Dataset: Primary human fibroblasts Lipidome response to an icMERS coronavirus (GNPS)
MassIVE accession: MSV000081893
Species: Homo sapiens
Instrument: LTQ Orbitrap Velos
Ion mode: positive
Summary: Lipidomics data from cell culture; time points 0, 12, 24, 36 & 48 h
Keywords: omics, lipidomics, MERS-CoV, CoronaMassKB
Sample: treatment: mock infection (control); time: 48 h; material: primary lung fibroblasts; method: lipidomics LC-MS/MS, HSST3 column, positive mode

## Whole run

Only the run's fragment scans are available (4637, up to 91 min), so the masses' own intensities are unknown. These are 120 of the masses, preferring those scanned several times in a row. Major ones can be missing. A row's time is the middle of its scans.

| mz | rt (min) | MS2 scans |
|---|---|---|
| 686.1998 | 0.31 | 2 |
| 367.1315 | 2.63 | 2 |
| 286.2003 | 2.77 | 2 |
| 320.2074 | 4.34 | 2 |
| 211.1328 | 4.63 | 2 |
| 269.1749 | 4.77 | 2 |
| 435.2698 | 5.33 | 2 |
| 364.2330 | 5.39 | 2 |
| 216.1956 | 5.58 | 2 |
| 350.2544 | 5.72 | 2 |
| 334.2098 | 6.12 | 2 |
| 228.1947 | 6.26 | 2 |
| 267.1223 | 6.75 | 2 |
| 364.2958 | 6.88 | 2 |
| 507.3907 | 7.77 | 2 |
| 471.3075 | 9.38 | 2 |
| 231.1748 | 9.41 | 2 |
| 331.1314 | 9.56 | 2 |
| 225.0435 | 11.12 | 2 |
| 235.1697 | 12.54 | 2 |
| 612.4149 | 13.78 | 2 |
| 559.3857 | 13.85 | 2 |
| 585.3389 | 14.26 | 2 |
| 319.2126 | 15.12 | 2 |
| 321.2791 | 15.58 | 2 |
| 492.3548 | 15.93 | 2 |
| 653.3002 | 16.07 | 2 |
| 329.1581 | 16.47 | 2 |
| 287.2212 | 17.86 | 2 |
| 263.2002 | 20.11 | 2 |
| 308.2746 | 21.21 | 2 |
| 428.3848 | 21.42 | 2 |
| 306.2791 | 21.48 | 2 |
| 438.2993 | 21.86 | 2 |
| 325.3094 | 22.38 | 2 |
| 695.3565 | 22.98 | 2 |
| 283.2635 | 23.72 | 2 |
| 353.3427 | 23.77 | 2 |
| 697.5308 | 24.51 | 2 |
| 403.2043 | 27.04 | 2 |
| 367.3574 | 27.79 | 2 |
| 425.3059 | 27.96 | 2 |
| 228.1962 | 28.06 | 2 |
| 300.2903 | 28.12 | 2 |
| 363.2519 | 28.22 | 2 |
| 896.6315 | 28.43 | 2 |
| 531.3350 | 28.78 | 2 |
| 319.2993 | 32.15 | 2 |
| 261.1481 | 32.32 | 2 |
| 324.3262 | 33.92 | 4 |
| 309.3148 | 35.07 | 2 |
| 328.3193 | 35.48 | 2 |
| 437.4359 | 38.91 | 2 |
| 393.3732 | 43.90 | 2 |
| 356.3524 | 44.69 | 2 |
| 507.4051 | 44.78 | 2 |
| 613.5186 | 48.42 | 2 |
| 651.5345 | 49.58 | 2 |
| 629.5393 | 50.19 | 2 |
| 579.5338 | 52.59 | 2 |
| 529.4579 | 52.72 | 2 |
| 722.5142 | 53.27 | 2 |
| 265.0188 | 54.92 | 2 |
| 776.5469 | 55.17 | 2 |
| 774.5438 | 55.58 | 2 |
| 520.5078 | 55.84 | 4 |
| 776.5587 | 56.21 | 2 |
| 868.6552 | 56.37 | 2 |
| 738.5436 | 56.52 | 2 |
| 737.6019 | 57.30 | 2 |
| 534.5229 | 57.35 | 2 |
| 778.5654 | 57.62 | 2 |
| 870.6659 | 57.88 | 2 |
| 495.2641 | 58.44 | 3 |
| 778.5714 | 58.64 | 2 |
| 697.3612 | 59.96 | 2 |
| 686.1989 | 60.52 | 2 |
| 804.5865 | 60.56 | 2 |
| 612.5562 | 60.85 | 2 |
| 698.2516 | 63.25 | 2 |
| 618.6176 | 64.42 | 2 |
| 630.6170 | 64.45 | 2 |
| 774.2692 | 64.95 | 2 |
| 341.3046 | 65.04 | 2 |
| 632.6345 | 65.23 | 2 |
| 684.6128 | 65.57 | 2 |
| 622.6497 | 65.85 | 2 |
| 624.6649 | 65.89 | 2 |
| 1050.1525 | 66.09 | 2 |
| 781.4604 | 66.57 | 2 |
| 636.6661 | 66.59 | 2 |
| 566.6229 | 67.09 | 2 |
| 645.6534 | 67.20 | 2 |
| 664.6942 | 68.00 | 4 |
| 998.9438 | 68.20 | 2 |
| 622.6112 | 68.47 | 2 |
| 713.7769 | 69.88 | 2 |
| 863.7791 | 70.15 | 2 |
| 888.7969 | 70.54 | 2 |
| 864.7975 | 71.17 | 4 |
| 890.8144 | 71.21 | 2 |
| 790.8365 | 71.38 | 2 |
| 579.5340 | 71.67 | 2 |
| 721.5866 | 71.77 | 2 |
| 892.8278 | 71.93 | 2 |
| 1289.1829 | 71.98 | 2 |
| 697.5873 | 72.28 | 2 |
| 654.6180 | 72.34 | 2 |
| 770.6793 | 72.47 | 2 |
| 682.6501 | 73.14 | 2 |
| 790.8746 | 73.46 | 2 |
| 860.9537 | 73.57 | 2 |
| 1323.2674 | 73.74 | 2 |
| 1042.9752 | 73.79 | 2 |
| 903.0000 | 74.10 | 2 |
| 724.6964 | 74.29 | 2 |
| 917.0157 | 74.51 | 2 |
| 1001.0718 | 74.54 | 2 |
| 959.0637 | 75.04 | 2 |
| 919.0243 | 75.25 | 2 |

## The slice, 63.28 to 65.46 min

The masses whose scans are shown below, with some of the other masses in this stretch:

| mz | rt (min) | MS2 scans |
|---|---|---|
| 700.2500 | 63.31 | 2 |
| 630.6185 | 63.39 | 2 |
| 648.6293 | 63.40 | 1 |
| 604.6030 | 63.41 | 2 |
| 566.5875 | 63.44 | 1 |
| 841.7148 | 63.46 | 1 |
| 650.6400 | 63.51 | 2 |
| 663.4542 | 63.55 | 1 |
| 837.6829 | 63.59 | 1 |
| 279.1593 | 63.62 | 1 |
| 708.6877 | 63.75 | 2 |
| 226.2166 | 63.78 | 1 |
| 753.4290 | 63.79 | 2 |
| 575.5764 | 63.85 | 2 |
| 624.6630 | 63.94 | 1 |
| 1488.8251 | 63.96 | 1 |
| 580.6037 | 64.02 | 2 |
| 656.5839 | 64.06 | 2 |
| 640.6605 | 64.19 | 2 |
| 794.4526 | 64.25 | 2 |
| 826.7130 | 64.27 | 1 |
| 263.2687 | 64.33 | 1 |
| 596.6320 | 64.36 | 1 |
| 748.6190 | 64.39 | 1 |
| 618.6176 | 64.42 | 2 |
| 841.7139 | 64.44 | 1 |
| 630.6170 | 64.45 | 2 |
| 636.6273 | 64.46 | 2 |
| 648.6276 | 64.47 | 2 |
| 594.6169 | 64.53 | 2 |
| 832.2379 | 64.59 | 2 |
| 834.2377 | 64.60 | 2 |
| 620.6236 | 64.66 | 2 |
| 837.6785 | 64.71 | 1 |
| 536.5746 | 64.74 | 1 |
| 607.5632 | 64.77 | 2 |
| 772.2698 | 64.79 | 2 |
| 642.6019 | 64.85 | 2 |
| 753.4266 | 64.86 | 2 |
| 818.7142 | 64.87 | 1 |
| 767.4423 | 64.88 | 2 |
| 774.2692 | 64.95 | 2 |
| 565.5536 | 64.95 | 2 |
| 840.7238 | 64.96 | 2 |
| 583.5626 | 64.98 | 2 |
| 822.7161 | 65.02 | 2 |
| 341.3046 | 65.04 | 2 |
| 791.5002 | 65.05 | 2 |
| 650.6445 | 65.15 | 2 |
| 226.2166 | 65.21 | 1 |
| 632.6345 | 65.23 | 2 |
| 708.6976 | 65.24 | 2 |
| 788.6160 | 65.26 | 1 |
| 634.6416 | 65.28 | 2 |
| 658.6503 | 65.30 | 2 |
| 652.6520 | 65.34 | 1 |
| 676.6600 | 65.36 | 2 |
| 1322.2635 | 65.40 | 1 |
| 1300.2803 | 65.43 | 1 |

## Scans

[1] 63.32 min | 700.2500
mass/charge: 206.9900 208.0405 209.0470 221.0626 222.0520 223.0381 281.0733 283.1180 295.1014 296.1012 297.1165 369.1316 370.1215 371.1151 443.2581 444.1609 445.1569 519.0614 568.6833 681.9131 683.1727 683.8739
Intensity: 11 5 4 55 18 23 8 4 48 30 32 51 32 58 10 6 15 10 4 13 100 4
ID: Likely siloxane background ion. A better scan would help confirm this. Estimated probability 0.93.

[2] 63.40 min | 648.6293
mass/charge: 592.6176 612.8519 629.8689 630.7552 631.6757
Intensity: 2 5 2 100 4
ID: Ion formula probably C42H82NO3+. Another ion of the same compound would help confirm this. Much of the strong signal is not assigned to this ion.

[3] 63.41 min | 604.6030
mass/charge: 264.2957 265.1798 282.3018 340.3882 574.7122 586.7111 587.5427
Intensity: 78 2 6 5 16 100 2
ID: Composition C40H78NO2+; not identified further. A better scan would help confirm this. Much of the strong signal is not assigned to this ion.

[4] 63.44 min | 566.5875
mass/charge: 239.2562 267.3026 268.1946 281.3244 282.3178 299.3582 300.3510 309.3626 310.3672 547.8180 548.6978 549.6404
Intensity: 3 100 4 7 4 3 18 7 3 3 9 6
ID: Ion formula probably C37H76NO2+. A better scan would help confirm this. Estimated probability 0.89.
Assigned peaks:
267.3026: C19H39+

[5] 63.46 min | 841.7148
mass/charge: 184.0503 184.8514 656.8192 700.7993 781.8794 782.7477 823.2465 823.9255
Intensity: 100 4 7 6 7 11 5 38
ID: [M+H]+ of SM 44:2;O2, C49H97N2O6P. A better scan would help confirm this. Estimated probability 0.93.

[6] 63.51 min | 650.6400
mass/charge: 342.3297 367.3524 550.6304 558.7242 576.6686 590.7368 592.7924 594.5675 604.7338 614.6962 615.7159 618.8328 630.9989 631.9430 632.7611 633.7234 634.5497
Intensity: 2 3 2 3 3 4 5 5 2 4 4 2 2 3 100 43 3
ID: Ion formula probably C42H84NO3+. A better scan would help confirm this. Much of the strong signal is not assigned to this ion.

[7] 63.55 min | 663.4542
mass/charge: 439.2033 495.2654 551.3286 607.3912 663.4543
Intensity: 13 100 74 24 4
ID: [M+H]+ of C42H63O4P; probably Tris(2,4-di-tert-butylphenyl)phosphate, CC(C)(C)c1ccc(OP(=O)(Oc2ccc(C(C)(C)C)cc2C(C)(C)C)Oc2ccc(C(C)(C)C)cc2C(C)(C)C)c(C(C)(C)C)c1 or a near isomer. Estimated probability 0.75.
Assigned peaks:
439.2033: C26H32O4P+
495.2654: C30H40O4P+
551.3286: C34H48O4P+
607.3912: C38H56O4P+ loss of C4H8
663.4543: C42H64O4P+ precursor
Possible structures for C42H63O4P [M+H]+ (probability):
Tris(2,4-di-tert-butylphenyl)phosphate, CC(C)(C)c1ccc(OP(=O)(Oc2ccc(C(C)(C)C)cc2C(C)(C)C)Oc2ccc(C(C)(C)C)cc2C(C)(C)C)c(C(C)(C)C)c1 0.40
tris(3,5-ditert-butylphenyl) phosphate, CC(C)(C)c1cc(OP(=O)(Oc2cc(C(C)(C)C)cc(C(C)(C)C)c2)Oc2cc(C(C)(C)C)cc(C(C)(C)C)c2)cc(C(C)(C)C)c1 0.04
not listed 0.56

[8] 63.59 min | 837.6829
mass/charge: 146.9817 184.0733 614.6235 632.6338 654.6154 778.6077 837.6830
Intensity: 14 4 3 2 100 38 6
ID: Probably SM 42:1;O2, C47H95N2O6P, as [M+Na]+. Estimated probability 0.83.
Assigned peaks:
778.6077: C44H86NNaO6P+ loss of C3H9N
837.6830: C47H95N2NaO6P+ precursor

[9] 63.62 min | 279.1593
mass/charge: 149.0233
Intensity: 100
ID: Tentatively Dibutyl phthalate, CCCCOC(=O)c1ccccc1C(=O)OCCCC or a related isomer (C16H22O4, [M+H]+). Estimated probability 0.52.
Assigned peaks:
149.0233: C8H5O3+

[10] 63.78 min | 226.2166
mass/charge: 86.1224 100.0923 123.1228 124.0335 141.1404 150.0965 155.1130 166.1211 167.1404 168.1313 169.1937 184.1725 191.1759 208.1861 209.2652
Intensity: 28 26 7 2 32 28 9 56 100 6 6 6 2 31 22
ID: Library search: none. No formula scored well. Small ions: 169.1937 C12H25+.

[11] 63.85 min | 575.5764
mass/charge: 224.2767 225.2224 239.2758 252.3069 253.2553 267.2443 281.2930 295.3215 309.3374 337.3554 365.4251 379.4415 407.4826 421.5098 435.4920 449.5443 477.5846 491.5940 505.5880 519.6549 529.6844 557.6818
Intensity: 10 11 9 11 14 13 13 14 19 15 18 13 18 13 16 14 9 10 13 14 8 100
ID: Ion formula probably C39H75O2+. Another ion of the same compound would help confirm this. Much of the strong signal is not assigned to this ion.

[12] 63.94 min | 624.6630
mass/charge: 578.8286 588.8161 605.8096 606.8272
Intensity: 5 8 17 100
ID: Likely inorganic or metal-containing ion. A better scan would help confirm this. Estimated probability 0.78.

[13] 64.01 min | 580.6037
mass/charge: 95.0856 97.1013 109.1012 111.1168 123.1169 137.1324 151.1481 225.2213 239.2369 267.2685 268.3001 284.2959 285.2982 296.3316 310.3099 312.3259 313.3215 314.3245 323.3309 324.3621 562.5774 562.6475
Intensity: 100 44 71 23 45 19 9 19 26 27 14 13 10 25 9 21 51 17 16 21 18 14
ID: Ion C38H78NO2+, likely [M+H]+ of C38H77NO2; structure open. A better scan would help confirm this. Estimated probability 0.75.
Assigned peaks:
95.0856: C7H11+
97.1013: C7H13+
109.1012: C8H13+
111.1168: C8H15+
123.1169: C9H15+
137.1324: C10H17+
151.1481: C11H19+
225.2213: C15H29O+
239.2369: C16H31O+
267.2685: C18H35O+
268.3001: C18H38N+
284.2959: C18H38NO+
296.3316: C20H42N+
310.3099: C20H40NO+
312.3259: C20H42NO+
323.3309: C22H43O+
324.3621: C22H46N+

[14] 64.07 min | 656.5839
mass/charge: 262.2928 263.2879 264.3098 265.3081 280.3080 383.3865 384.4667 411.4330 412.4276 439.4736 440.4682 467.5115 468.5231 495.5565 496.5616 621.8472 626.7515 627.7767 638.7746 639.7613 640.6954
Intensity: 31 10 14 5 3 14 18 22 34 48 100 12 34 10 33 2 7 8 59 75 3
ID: Ion formula probably C39H78NO6+. A better scan would help confirm this.

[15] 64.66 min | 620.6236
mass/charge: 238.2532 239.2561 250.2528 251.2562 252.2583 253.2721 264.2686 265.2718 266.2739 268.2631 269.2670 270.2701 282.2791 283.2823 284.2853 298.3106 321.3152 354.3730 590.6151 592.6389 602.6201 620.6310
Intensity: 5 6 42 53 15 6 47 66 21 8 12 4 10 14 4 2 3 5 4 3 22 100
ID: Ion formula probably C41H80NO2+. What was isolated is the M+2 isotope of that ion.

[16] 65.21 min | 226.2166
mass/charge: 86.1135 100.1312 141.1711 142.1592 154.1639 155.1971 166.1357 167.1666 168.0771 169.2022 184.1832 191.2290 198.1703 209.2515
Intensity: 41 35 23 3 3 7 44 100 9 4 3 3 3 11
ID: Ion formula probably C14H28NO+. A better scan would help confirm this. Estimated probability 0.77.

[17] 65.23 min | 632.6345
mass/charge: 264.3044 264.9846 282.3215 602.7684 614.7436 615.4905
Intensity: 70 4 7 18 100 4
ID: Ion formula probably C42H82NO2+. A better scan would help confirm this. Much of the strong signal is not assigned to this ion.

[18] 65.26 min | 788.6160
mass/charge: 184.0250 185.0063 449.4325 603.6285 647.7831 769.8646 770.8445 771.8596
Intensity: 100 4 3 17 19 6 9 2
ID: Tentatively the lipid PC 36:1 (C44H86NO8P, [M+H]+). Estimated probability 0.51.
Assigned peaks:
184.0250: C7H6NO5+

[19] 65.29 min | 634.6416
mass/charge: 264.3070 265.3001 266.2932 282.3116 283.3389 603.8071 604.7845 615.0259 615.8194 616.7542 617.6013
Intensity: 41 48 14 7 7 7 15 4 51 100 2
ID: Ion formula probably C42H82NO2+. What was isolated is the M+2 isotope of that ion.

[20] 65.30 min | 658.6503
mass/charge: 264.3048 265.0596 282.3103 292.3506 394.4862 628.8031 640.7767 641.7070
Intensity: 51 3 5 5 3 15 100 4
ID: Likely inorganic or metal-containing ion. Estimated probability 0.80.

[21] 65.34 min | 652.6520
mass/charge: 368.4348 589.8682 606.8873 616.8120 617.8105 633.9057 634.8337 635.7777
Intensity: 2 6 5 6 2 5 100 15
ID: Likely inorganic or metal-containing ion. Estimated probability 0.80.

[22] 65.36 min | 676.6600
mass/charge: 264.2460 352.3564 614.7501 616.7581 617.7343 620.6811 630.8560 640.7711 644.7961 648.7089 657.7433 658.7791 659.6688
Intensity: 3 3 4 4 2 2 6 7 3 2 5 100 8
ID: Composition C44H86NO3+; not identified further. A better scan would help confirm this.

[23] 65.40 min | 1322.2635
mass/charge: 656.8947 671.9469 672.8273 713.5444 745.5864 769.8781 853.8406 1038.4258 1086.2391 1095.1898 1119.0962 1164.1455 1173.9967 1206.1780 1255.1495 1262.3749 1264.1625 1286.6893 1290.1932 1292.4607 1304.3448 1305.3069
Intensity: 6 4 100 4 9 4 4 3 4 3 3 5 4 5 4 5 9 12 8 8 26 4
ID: Ion formula probably C84H166N2NaO6+. Another ion of the same compound would help confirm this. Much of the strong signal is not assigned to this ion.

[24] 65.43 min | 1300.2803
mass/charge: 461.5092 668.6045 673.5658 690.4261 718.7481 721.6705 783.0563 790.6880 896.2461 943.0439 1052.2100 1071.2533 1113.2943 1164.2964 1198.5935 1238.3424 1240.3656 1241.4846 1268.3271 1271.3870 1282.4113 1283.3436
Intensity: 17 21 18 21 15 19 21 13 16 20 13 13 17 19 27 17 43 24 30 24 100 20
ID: Ion formula probably C84H167N2O6+. Another ion of the same compound would help confirm this. Much of the strong signal is not assigned to this ion.

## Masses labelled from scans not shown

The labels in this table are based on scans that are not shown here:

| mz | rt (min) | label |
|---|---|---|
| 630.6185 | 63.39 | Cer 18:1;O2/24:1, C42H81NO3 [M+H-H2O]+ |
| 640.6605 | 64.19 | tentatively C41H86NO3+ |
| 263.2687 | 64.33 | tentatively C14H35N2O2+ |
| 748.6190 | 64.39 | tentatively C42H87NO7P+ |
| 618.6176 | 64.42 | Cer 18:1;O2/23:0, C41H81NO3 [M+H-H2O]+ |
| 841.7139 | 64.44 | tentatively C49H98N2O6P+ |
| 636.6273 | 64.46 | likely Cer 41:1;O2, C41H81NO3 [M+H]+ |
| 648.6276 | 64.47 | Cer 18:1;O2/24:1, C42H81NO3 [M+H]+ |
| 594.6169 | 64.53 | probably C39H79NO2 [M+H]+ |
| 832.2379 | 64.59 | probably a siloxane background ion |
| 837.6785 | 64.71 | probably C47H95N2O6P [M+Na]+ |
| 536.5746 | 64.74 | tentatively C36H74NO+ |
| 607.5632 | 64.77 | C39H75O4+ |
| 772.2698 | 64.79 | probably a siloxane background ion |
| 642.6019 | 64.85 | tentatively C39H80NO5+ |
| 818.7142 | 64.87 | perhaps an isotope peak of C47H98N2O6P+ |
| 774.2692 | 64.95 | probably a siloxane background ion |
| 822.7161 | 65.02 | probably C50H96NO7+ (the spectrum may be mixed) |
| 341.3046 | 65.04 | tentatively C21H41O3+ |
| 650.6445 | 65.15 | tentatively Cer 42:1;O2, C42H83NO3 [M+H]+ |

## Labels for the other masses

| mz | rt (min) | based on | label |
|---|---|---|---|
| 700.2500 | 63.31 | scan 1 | probably a siloxane background ion |
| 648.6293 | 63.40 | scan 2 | tentatively C42H82NO3+ (the spectrum may be mixed) |
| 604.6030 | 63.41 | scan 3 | probably C40H78NO2+ (the spectrum may be mixed) |
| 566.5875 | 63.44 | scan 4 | tentatively C37H76NO2+ |
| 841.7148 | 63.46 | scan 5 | likely SM 44:2;O2, C49H97N2O6P [M+H]+ |
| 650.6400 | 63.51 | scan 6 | tentatively C42H84NO3+ (the spectrum may be mixed) |
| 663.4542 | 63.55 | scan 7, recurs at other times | likely Tris(2,4-di-tert-butylphenyl)phosphate or an isomer, C42H63O4P [M+H]+, usually a lab contaminant (perhaps background, or a peak's tail) |
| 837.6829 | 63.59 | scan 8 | likely SM 42:1;O2, C47H95N2O6P [M+Na]+ |
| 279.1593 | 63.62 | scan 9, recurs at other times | tentatively Dibutyl phthalate or an isomer, C16H22O4 [M+H]+, usually a lab contaminant (perhaps background, or a peak's tail) |
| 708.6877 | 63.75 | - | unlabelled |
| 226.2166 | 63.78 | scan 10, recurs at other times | unlabelled (perhaps background, or a peak's tail) |
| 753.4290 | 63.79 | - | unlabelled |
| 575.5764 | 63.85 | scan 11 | tentatively C39H75O2+ (the spectrum may be mixed) |
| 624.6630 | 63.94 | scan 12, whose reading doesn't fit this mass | unlabelled |
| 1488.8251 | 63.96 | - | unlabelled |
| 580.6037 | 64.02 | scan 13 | probably C38H77NO2 [M+H]+ |
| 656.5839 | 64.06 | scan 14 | tentatively C39H78NO6+ |
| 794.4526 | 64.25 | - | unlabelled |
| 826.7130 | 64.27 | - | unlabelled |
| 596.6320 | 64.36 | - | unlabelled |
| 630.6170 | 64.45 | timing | probably [M+H-H2O]+ of the molecule that gives 648.6276 (Cer 18:1;O2/24:1) |
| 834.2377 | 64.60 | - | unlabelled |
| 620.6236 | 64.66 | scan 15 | perhaps an isotope peak of C41H80NO2+ |
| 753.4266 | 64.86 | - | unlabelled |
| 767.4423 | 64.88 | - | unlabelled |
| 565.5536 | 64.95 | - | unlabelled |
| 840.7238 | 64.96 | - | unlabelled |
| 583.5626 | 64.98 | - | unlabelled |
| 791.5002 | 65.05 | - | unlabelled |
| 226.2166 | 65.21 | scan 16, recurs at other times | tentatively C14H28NO+ (perhaps background, or a peak's tail) |
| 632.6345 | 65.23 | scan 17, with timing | probably [M+H-H2O]+ of the molecule that gives 650.6445 (tentatively Cer 42:1;O2) |
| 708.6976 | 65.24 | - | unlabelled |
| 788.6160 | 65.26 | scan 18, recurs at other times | tentatively PC 36:1, C44H86NO8P [M+H]+ (perhaps background, or a peak's tail) |
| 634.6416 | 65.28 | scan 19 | perhaps an isotope peak of C42H82NO2+ |
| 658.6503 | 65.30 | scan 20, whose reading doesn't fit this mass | unlabelled |
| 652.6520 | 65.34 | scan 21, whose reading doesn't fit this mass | unlabelled |
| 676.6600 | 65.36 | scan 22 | probably C44H86NO3+ |
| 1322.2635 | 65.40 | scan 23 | tentatively C84H166N2NaO6+ (the spectrum may be mixed) |
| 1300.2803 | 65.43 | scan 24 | tentatively C84H167N2O6+ (the spectrum may be mixed) |

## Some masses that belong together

- At 64.47 min, 2 masses probably come from one molecule, Cer 18:1;O2/24:1 (C42H81NO3): 648.6276 [M+H]+ and 630.6170 [M+H-H2O]+.
- At 65.15 min, 2 masses probably come from one molecule, tentatively Cer 42:1;O2 (C42H83NO3): 650.6445 [M+H]+ and 632.6345 [M+H-H2O]+.